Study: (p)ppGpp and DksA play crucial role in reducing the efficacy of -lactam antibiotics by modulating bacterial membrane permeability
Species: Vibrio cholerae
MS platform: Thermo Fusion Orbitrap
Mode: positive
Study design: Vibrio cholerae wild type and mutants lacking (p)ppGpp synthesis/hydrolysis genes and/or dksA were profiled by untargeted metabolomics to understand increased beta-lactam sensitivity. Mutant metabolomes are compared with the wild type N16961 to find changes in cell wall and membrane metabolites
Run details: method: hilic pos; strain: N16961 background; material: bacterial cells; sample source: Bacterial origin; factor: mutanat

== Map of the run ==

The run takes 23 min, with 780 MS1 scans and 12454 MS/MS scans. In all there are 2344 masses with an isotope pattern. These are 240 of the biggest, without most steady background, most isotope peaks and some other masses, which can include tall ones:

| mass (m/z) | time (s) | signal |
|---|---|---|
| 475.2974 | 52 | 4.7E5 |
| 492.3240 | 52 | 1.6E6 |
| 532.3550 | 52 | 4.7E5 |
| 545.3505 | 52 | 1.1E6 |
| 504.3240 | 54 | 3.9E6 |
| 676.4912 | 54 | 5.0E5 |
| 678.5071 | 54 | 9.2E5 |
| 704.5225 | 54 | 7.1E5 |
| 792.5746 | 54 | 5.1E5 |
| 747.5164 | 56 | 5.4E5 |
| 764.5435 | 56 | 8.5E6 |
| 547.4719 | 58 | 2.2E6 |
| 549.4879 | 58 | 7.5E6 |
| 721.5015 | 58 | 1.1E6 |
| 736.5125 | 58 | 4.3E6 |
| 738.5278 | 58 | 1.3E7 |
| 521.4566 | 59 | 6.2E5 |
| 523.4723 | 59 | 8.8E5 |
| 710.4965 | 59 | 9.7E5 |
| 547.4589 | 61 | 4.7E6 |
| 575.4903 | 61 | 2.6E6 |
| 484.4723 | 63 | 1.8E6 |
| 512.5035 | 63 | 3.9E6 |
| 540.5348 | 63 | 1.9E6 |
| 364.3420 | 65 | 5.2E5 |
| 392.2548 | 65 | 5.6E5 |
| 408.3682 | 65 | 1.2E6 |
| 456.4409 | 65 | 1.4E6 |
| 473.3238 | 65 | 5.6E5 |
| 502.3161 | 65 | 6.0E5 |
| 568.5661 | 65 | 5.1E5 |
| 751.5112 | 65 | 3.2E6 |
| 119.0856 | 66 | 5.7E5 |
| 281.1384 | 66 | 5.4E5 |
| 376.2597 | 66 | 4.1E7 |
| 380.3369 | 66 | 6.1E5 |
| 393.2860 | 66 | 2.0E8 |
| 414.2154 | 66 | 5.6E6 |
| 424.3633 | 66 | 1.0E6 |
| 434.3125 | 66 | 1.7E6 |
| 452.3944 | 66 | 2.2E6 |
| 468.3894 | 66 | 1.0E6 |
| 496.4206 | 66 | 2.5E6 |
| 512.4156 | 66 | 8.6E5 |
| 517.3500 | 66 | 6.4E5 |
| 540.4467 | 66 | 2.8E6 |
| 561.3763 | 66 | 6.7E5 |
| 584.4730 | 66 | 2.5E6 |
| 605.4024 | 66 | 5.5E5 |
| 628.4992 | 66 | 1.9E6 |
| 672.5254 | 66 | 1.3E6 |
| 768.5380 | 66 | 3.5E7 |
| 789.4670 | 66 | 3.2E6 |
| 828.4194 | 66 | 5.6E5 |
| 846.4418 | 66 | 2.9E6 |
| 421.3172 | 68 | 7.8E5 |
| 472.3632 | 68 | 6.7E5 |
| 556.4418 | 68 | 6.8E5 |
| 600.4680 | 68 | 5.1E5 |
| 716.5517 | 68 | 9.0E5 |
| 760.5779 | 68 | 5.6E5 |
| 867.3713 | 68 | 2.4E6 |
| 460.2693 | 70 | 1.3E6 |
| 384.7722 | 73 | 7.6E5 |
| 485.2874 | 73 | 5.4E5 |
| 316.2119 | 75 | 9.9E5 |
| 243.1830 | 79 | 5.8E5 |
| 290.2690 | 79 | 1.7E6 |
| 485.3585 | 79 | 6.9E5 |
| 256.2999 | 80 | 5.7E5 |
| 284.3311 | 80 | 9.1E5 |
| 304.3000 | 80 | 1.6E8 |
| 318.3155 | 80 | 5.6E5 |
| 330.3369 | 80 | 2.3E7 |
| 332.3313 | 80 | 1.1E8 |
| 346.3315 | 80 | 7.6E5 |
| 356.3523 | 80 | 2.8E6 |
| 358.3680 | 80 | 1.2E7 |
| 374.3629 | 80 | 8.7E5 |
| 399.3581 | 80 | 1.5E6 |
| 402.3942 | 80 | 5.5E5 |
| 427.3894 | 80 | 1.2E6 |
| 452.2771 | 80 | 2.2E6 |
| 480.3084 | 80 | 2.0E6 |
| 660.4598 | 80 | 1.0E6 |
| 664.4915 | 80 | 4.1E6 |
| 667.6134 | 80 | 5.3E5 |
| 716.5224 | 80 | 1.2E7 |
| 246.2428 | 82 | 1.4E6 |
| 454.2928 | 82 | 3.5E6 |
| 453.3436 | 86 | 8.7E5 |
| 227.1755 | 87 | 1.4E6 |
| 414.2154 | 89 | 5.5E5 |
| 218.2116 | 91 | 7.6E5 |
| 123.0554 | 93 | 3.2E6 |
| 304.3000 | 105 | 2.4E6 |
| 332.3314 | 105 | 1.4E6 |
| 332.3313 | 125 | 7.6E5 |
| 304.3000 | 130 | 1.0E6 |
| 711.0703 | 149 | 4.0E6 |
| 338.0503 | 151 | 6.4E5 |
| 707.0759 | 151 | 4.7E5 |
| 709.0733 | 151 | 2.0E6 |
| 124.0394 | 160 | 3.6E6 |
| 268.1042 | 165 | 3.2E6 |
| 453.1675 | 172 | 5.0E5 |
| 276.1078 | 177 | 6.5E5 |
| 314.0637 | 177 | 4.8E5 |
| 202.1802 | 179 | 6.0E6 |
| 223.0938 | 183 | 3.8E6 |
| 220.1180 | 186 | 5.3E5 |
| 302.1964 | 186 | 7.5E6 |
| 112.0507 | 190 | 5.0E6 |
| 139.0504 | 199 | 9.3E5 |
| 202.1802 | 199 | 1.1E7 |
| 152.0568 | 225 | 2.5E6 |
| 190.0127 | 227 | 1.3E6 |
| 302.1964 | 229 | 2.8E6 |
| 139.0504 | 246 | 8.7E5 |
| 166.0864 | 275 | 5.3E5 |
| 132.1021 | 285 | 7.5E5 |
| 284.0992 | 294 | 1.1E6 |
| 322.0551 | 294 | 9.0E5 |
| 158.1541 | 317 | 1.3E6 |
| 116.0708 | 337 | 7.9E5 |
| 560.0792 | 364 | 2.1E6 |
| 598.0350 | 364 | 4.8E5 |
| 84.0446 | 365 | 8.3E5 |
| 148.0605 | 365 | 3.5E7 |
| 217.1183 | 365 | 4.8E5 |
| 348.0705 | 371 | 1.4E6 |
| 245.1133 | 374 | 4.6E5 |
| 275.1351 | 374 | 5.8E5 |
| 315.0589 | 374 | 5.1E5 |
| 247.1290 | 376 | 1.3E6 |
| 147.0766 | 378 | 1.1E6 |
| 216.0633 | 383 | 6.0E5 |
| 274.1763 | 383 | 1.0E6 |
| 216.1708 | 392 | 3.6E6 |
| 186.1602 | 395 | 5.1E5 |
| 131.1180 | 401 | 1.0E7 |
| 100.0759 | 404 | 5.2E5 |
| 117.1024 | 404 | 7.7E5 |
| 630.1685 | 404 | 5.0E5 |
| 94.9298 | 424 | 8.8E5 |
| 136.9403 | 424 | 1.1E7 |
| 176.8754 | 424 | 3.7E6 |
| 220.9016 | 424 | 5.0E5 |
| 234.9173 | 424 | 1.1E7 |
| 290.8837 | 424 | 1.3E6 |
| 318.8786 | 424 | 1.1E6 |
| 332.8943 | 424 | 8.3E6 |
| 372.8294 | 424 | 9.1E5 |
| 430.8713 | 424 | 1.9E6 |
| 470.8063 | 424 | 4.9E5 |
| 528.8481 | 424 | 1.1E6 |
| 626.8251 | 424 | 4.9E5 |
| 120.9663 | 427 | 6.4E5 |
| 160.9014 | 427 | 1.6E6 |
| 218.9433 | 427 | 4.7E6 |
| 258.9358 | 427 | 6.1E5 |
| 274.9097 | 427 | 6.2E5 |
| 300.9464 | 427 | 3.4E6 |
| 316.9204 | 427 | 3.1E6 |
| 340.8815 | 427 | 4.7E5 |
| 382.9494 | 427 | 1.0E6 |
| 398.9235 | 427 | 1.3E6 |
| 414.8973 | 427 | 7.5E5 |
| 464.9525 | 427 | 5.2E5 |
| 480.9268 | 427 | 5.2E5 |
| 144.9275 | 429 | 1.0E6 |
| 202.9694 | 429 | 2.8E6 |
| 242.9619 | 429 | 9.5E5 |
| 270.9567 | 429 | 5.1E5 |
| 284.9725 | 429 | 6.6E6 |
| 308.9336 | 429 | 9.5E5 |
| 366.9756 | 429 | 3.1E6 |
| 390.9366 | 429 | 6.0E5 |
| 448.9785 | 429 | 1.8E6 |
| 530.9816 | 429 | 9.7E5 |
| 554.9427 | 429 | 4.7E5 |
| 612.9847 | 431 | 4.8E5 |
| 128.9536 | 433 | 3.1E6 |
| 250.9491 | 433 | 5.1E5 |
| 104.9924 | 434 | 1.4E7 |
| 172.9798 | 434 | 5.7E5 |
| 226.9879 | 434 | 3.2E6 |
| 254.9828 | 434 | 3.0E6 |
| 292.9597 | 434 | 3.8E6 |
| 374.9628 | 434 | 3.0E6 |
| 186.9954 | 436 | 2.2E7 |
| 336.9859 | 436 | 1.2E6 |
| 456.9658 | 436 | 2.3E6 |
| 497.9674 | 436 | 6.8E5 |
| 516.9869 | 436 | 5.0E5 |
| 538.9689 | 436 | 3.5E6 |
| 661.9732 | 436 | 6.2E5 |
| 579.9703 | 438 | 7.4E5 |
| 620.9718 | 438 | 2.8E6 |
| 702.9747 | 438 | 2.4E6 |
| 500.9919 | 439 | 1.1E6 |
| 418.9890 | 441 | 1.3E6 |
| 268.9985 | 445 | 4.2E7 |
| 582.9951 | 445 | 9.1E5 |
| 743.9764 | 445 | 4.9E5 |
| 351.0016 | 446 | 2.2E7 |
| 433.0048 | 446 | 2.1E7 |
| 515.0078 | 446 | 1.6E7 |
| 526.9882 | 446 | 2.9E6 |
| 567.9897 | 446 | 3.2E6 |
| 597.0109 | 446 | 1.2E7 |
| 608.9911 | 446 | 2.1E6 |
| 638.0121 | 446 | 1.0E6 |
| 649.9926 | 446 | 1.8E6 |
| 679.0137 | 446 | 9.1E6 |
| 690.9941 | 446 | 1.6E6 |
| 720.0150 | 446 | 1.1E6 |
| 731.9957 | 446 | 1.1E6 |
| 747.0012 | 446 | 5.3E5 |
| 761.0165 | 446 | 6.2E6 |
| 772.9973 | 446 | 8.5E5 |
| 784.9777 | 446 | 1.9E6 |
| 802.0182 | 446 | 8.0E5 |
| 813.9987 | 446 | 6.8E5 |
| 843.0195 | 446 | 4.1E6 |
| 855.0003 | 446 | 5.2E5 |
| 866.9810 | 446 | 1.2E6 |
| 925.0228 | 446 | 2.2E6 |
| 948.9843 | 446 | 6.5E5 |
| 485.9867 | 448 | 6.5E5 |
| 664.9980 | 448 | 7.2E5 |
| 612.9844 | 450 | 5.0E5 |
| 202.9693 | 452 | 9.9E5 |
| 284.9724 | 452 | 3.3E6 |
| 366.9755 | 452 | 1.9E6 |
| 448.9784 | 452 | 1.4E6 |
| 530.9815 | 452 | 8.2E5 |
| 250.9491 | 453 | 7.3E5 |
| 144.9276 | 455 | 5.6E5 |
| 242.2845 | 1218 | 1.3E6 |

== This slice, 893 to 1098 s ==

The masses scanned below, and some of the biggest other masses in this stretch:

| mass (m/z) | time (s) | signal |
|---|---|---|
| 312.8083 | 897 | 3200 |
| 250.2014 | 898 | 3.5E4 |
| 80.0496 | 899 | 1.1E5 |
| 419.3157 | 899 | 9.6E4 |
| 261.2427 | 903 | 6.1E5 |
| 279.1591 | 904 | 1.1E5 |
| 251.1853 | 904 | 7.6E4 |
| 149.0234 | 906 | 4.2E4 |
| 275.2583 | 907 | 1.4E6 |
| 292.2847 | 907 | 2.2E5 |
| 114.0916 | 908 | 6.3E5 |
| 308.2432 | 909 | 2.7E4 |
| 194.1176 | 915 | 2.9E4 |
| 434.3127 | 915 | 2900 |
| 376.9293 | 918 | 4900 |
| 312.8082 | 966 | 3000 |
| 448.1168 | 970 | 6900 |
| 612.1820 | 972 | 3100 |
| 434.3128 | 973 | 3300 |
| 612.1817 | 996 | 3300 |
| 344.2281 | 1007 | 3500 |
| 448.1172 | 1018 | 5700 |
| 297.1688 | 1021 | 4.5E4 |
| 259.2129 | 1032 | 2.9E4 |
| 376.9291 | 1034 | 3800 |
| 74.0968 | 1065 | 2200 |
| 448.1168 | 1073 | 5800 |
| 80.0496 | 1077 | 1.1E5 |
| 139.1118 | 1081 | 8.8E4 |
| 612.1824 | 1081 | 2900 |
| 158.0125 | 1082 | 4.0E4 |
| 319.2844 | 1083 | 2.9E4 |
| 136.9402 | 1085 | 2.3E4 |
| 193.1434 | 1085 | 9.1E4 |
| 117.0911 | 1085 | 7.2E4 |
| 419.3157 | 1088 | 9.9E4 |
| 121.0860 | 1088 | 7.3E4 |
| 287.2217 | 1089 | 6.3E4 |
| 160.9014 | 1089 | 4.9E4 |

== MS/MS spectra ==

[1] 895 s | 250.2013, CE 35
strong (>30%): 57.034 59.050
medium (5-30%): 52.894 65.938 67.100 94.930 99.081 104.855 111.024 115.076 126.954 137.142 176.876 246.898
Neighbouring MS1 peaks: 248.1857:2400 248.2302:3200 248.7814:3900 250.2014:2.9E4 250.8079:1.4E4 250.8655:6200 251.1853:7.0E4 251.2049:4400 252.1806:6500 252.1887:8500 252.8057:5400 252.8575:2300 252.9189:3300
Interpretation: Ion formula C12H28NO4+; adduct and structure open. This ion alone may not settle the call.
Assigned peaks: 115.076: C6H11O2+; 99.081: C6H11O+; 59.050: C3H7O+; 57.034: C3H5O+

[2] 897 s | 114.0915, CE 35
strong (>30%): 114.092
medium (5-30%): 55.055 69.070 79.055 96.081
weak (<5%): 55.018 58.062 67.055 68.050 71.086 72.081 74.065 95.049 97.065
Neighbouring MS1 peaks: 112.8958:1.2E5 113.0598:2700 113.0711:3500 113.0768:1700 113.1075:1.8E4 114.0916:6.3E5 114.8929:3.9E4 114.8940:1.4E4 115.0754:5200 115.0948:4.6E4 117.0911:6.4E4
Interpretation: Ion formula C6H12NO+; adduct and structure open.
Assigned peaks: 114.092: C6H12NO+ precursor; 97.065: C6H9O+; 96.081: C6H10N+; 79.055: C6H7+; 72.081: C4H10N+; 71.086: C5H11+; 69.070: C5H9+; 68.050: C4H6N+; 67.055: C5H7+; 55.055: C4H7+; 55.018: C3H3O+

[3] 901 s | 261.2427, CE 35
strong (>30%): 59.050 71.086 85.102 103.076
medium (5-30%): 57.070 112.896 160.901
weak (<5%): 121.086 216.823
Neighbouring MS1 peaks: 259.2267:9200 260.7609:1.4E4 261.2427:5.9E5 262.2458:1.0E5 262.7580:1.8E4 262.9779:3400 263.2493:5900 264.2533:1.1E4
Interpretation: C15H33O3+; most likely C15H32O3 as [M+H]+. No structure assigned. Class: Organooxygen compounds.
Chance of each structure for C15H32O3 [M+H]+: 1-[2-(2-methoxyethoxy)ethoxy]decane, CCCCCCCCCCOCCOCCOC: 45%; not listed: 55%
Assigned peaks: 121.086: C5H13O3+; 103.076: C5H11O2+; 85.102: C6H13+; 71.086: C5H11+; 59.050: C3H7O+; 57.070: C4H9+

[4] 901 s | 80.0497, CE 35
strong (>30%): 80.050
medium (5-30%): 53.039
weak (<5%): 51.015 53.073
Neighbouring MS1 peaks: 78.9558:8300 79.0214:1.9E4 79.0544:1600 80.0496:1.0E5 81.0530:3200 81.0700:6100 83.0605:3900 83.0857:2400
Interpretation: Ion formula C5H6N+; adduct and structure open. May be an in-source fragment.
Assigned peaks: 80.050: C5H6N+ precursor; 53.039: C4H5+

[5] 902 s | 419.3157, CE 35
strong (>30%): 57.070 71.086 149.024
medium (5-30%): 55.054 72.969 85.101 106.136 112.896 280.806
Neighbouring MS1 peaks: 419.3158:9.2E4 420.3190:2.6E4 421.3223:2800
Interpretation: Formula only (level 4): ion C26H43O4+; adduct uncertain.
Assigned peaks: 149.024: C8H5O3+; 85.101: C6H13+; 71.086: C5H11+; 57.070: C4H9+; 55.054: C4H7+

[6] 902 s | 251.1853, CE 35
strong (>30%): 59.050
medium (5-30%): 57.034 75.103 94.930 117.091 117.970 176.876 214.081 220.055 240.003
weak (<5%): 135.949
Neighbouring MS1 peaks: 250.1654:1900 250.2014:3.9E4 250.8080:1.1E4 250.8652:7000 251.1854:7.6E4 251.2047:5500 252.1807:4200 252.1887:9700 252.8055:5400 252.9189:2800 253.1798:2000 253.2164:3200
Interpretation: Ion formula C12H27O5+; adduct and structure open. This ion alone may not settle the call.
Assigned peaks: 117.091: C6H13O2+; 59.050: C3H7O+; 57.034: C3H5O+

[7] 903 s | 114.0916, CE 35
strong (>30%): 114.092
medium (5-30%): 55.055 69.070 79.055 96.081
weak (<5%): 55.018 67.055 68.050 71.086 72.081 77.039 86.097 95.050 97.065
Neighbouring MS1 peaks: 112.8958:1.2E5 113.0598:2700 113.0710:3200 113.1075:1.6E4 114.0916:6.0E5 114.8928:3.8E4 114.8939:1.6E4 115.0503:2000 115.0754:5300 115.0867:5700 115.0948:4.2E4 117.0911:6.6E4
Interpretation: Ion formula C6H12NO+; adduct and structure open.
Assigned peaks: 114.092: C6H12NO+ precursor; 97.065: C6H9O+; 96.081: C6H10N+; 86.097: C5H12N+; 79.055: C6H7+; 72.081: C4H10N+; 71.086: C5H11+; 69.070: C5H9+; 68.050: C4H6N+; 67.055: C5H7+; 55.055: C4H7+; 55.018: C3H3O+

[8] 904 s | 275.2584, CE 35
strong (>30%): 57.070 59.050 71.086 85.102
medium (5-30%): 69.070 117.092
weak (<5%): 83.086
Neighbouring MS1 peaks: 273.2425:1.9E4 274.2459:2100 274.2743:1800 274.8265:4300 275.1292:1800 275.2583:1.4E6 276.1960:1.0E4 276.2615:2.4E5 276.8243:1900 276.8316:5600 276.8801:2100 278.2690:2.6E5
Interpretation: C16H35O3+; most likely C16H34O3 as [M+H]+. No structure assigned.
Chance of each structure for C16H34O3 [M+H]+: 1-(1-decoxypropan-2-yloxy)propan-2-ol, CCCCCCCCCCOCC(C)OCC(C)O: 11%; CC(C)CCCC(C)CCOCC(C)OCC(C)O (in silico): 8%; not listed: 81%
Assigned peaks: 117.092: C6H13O2+; 85.102: C6H13+; 71.086: C5H11+; 69.070: C5H9+; 59.050: C3H7O+; 57.070: C4H9+

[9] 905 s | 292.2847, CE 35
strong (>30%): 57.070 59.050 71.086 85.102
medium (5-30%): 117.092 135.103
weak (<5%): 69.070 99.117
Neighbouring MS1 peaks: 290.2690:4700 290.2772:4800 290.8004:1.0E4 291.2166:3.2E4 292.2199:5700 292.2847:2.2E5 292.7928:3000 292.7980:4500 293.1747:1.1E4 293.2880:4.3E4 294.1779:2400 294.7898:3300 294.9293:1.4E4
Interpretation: C16H38NO3+; most likely C16H34O3 as [M+NH4]+. No structure assigned.
Assigned peaks: 135.103: C6H15O3+; 117.092: C6H13O2+; 99.117: C7H15+; 85.102: C6H13+; 71.086: C5H11+; 69.070: C5H9+; 59.050: C3H7O+; 57.070: C4H9+

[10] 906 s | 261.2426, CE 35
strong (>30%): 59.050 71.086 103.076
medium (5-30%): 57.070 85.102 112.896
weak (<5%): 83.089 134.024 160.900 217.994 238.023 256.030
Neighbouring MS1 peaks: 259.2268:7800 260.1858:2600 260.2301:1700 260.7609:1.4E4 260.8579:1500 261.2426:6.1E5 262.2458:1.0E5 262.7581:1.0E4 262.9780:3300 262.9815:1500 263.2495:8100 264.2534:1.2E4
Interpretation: C15H33O3+; most likely C15H32O3 as [M+H]+. No structure assigned.
Chance of each structure for C15H32O3 [M+H]+: 1-[2-(2-methoxyethoxy)ethoxy]decane, CCCCCCCCCCOCCOCCOC: 45%; not listed: 55%
Assigned peaks: 103.076: C5H11O2+; 85.102: C6H13+; 71.086: C5H11+; 59.050: C3H7O+; 57.070: C4H9+

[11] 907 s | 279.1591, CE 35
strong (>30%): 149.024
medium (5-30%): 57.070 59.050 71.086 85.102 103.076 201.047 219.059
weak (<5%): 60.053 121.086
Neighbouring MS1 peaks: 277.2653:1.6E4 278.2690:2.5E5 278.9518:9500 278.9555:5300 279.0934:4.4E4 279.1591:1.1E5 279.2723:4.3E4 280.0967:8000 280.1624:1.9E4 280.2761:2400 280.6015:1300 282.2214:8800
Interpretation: C16H23O4+; most likely C16H22O4 as [M+H]+. No structure assigned.
Assigned peaks: 149.024: C8H5O3+; 103.076: C5H11O2+; 85.102: C6H13+; 71.086: C5H11+; 59.050: C3H7O+; 57.070: C4H9+

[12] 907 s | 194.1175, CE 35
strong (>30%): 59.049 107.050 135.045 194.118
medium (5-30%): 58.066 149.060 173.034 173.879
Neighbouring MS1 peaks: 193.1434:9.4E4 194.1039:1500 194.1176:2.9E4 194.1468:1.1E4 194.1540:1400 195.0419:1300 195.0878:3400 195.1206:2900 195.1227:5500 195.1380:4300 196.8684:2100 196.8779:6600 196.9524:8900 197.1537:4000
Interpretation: Ion formula C11H16NO2+; adduct and structure open.
Chance of each structure for C11H16NO2 [M]+: (4-carboxyphenyl)methyl-trimethylazanium, C[N+](C)(C)Cc1ccc(C(=O)O)cc1: 33%; not listed: 67%
Assigned peaks: 194.118: C11H16NO2+ precursor; 149.060: C9H9O2+; 135.045: C8H7O2+; 107.050: C7H7O+; 59.049: C3H7O+; 58.066: C3H8N+

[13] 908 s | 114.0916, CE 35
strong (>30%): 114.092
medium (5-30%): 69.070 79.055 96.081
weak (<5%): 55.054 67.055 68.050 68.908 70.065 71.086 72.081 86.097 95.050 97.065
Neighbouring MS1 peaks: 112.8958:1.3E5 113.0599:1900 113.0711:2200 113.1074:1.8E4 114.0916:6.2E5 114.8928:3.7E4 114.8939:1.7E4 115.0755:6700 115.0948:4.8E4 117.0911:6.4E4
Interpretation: Ion formula C6H12NO+; adduct and structure open.
Assigned peaks: 114.092: C6H12NO+ precursor; 97.065: C6H9O+; 96.081: C6H10N+; 86.097: C5H12N+; 79.055: C6H7+; 72.081: C4H10N+; 71.086: C5H11+; 70.065: C4H8N+; 69.070: C5H9+; 68.050: C4H6N+; 67.055: C5H7+; 55.054: C4H7+

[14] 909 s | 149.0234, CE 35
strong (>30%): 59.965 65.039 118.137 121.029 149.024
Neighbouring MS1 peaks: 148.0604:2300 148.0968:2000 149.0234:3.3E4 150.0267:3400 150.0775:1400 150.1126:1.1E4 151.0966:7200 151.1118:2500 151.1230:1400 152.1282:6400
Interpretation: Ion formula C8H5O3+; adduct and structure open. May be an in-source fragment.
Assigned peaks: 149.024: C8H5O3+ precursor; 121.029: C7H5O2+; 65.039: C5H5+

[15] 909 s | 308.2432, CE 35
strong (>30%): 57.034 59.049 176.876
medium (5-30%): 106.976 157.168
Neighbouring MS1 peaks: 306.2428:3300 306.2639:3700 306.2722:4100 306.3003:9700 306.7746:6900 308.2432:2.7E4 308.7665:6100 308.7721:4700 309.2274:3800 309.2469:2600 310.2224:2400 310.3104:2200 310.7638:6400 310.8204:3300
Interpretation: Ion formula C15H34NO5+; adduct and structure open. This ion alone may not settle the call.
Assigned peaks: 59.049: C3H7O+; 57.034: C3H5O+

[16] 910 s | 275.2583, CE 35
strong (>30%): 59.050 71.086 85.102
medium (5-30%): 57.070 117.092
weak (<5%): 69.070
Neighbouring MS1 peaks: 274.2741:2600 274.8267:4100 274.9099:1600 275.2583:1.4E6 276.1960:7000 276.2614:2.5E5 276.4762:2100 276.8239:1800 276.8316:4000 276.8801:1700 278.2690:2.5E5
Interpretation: C16H35O3+; most likely C16H34O3 as [M+H]+. No structure assigned.
Chance of each structure for C16H34O3 [M+H]+: 1-(1-decoxypropan-2-yloxy)propan-2-ol, CCCCCCCCCCOCC(C)OCC(C)O: 11%; CC(C)CCCC(C)CCOCC(C)OCC(C)O (in silico): 8%; not listed: 81%
Assigned peaks: 117.092: C6H13O2+; 85.102: C6H13+; 71.086: C5H11+; 69.070: C5H9+; 59.050: C3H7O+; 57.070: C4H9+

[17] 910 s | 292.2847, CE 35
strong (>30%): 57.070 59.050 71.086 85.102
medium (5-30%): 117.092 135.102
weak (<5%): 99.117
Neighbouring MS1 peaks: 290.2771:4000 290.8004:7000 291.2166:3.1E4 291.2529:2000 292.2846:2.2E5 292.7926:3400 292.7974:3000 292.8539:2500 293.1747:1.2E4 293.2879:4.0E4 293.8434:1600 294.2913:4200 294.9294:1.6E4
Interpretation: C16H38NO3+; most likely C16H34O3 as [M+NH4]+. No structure assigned.
Assigned peaks: 135.102: C6H15O3+; 117.092: C6H13O2+; 85.102: C6H13+; 71.086: C5H11+; 59.050: C3H7O+; 57.070: C4H9+

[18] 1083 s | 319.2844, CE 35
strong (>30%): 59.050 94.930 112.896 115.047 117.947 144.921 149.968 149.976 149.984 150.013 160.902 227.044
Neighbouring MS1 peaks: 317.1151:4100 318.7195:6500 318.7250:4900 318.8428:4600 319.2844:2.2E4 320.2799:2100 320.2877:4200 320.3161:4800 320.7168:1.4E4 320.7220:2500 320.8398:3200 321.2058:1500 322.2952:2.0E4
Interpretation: Best ion formula, uncertain: C18H39O4+. This ion alone may not settle the call. Some main peaks are unassigned, so the spectrum may be mixed.

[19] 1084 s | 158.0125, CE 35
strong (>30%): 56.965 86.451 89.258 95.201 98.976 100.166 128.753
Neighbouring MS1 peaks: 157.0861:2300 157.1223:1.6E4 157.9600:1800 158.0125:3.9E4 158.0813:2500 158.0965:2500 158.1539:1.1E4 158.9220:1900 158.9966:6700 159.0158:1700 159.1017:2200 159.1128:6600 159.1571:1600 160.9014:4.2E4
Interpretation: Likely calcium adduct ion: CaC4H8NO3+. This scan alone may not settle the call.

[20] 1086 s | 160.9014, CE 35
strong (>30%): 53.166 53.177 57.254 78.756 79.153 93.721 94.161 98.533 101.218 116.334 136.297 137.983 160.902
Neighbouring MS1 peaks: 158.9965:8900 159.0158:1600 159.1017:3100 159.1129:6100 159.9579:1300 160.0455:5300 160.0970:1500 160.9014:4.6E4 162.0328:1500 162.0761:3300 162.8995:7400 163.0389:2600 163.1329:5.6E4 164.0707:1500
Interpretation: Likely inorganic or metal-containing ion. This scan alone may not settle the call.

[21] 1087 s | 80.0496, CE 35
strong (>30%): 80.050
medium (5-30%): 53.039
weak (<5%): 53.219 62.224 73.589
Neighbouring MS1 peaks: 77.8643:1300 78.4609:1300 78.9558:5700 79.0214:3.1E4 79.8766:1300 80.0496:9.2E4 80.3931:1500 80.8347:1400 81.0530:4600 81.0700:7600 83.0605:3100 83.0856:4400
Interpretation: Ion formula C5H6N+; adduct and structure open. This scan alone may not settle the call.
Assigned peaks: 80.050: C5H6N+ precursor; 53.039: C4H5+

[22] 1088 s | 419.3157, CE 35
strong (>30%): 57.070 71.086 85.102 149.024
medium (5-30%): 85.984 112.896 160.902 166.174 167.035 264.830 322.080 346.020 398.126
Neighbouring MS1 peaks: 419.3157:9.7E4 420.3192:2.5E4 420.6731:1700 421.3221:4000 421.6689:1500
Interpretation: Ranked ion formulas (unconfirmed): C26H43O4+ 0.77. Top candidate: [M+H]+ of C26H42O4. If C26H43O4+: peaks explained: 167.035 C8H7O4+, 149.024 C8H5O3+, 85.102 C6H13+, 71.086 C5H11+, 57.070 C4H9+. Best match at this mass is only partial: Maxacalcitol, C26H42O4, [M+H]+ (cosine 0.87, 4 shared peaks).

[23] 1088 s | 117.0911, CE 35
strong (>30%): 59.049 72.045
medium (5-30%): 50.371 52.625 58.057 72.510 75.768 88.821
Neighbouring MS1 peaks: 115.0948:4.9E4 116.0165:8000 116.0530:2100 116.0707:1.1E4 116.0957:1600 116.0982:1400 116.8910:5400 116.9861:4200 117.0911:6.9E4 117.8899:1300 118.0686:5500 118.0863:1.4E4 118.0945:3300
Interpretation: C6H13O2+; most likely C6H12O2 as [M+H]+. No structure assigned. Some main peaks are unassigned, so the spectrum may be mixed.

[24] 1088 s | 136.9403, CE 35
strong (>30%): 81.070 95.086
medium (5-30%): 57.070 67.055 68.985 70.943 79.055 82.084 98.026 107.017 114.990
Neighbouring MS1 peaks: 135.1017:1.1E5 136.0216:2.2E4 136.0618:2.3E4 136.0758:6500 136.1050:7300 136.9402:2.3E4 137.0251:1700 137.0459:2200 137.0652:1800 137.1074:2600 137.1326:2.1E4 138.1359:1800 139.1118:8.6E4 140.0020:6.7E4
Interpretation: No confident formula. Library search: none. The spectrum may be mixed.

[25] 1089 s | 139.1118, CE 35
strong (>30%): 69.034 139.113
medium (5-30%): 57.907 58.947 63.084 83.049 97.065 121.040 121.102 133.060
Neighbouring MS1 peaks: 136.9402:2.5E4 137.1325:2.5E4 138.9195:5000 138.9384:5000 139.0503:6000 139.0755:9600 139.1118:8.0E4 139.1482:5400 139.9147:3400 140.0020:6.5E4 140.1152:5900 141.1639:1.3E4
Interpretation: [M+H]+ of C9H14O; best candidate, uncertain: Isophorone, CC1=CC(=O)CC(C)(C)C1.
Chance of each structure for C9H14O [M+H]+: Isophorone, CC1=CC(=O)CC(C)(C)C1: 52%; 3,4,5-trimethylcyclohex-2-en-1-one, CC1=CC(=O)CC(C)C1C: 7%; 4-ethyl-3,4-dimethylcyclopent-2-en-1-one, CCC1(C)CC(=O)C=C1C: 5%; 5-ethyl-3-methylcyclohex-2-en-1-one, CCC1CC(=O)C=C(C)C1: 3%; not listed: 33%
Assigned peaks: 139.113: C9H15O+ precursor; 121.102: C9H13+; 97.065: C6H9O+; 83.049: C5H7O+; 69.034: C4H5O+

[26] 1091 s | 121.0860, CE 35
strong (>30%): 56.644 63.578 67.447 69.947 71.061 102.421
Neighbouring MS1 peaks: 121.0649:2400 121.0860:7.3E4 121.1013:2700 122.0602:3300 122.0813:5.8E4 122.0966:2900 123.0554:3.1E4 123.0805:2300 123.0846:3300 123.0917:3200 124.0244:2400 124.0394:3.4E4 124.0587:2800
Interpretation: Best ion formula, uncertain: C5H13O3+. This scan alone may not settle the call. Some main peaks are unassigned, so the spectrum may be mixed.

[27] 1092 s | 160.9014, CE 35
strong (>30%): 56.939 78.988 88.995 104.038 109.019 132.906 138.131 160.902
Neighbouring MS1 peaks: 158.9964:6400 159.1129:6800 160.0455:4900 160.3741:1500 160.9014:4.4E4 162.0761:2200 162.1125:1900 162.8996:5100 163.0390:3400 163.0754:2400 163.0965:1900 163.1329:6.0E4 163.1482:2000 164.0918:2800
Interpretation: Likely inorganic or metal-containing ion. This scan alone may not settle the call.

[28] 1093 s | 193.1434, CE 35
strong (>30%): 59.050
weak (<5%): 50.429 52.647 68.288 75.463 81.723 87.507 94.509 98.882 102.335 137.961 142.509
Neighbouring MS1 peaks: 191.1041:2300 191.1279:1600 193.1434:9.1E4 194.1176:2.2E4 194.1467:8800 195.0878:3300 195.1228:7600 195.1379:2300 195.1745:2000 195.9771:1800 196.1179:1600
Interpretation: Ion formula C9H21O4+; adduct and structure open.
Assigned peaks: 59.050: C3H7O+

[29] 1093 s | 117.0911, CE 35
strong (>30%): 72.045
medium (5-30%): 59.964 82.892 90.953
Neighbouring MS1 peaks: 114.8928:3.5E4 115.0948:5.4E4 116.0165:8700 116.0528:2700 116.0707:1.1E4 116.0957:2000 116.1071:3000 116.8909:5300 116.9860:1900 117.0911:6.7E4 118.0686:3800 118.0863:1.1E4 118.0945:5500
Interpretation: C6H13O2+; most likely C6H12O2 as [M+H]+. No structure assigned. Some main peaks are unassigned, so the spectrum may be mixed.

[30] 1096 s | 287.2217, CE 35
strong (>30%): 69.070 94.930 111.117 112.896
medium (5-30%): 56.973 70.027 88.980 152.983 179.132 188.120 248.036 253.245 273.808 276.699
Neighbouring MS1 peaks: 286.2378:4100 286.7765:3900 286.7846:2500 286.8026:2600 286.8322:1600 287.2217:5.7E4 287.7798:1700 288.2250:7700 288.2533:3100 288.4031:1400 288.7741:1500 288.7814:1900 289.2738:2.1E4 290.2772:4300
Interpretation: [M+H]+ of C16H30O4, probably 2,2,4-Trimethyl-1,3-pentadienol diisobutyrate, CC(C)C(=O)OCC(C)(C)C(OC(=O)C(C)C)C(C)C. Some main peaks are unassigned, so the spectrum may be mixed.

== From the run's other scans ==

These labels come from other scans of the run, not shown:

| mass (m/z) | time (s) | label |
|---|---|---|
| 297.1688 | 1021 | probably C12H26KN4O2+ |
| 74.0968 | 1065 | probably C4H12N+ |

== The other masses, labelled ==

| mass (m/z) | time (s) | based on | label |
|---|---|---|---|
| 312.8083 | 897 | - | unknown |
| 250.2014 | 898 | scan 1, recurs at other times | probably C12H28NO4+ (perhaps background, or a peak's tail) |
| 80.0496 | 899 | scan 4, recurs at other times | C5H6N+ (perhaps background, or a peak's tail) |
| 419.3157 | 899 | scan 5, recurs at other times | C26H43O4+ (perhaps background, or a peak's tail) |
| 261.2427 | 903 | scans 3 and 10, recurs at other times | probably C15H32O3 [M+H]+ (perhaps background, or a peak's tail) |
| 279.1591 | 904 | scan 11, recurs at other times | probably C16H22O4 [M+H]+ (perhaps background, or a peak's tail) |
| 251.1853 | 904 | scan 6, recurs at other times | probably C12H27O5+ (perhaps background, or a peak's tail) |
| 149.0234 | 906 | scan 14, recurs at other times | C8H5O3+ (perhaps background, or a peak's tail) |
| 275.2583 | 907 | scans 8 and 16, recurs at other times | probably C16H34O3 [M+H]+ (perhaps background, or a peak's tail) |
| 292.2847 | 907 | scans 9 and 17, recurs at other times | probably C16H34O3 [M+NH4]+ (perhaps background, or a peak's tail) |
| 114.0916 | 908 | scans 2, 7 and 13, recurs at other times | C6H12NO+ (perhaps background, or a peak's tail) |
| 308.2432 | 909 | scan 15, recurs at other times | probably C15H34NO5+ (perhaps background, or a peak's tail) |
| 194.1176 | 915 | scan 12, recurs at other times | C11H16NO2+ (perhaps background, or a peak's tail) |
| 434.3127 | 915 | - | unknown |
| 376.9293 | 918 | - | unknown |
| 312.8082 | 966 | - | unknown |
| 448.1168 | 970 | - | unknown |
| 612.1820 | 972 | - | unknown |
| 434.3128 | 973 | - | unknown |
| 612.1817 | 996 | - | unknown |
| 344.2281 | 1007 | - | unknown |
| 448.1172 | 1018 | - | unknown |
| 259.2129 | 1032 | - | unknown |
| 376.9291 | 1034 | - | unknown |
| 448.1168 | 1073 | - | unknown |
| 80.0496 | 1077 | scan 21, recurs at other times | probably C5H6N+ (perhaps background, or a peak's tail) |
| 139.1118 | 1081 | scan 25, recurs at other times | tentatively Isophorone, C9H14O [M+H]+ (perhaps background, or a peak's tail) |
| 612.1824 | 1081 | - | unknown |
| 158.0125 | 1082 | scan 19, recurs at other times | probably a calcium adduct ion (perhaps background, or a peak's tail) |
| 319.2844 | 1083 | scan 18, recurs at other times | tentatively C18H39O4+ (the spectrum may be mixed) (perhaps background, or a peak's tail) |
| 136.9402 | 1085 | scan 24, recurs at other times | unknown (perhaps background, or a peak's tail) |
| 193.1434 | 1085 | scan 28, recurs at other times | C9H21O4+ (perhaps background, or a peak's tail) |
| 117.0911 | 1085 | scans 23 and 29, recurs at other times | probably C6H12O2 [M+H]+ (the spectrum may be mixed) (perhaps background, or a peak's tail) |
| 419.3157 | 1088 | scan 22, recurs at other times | unknown (perhaps background, or a peak's tail) |
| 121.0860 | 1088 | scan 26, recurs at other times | tentatively C5H13O3+ (the spectrum may be mixed) (perhaps background, or a peak's tail) |
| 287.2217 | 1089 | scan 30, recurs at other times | likely 2,2,4-Trimethyl-1,3-pentadienol diisobutyrate, C16H30O4 [M+H]+ (the spectrum may be mixed), usually a lab contaminant (perhaps background, or a peak's tail) |
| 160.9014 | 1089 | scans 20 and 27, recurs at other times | probably an inorganic or metal-containing ion (perhaps background, or a peak's tail) |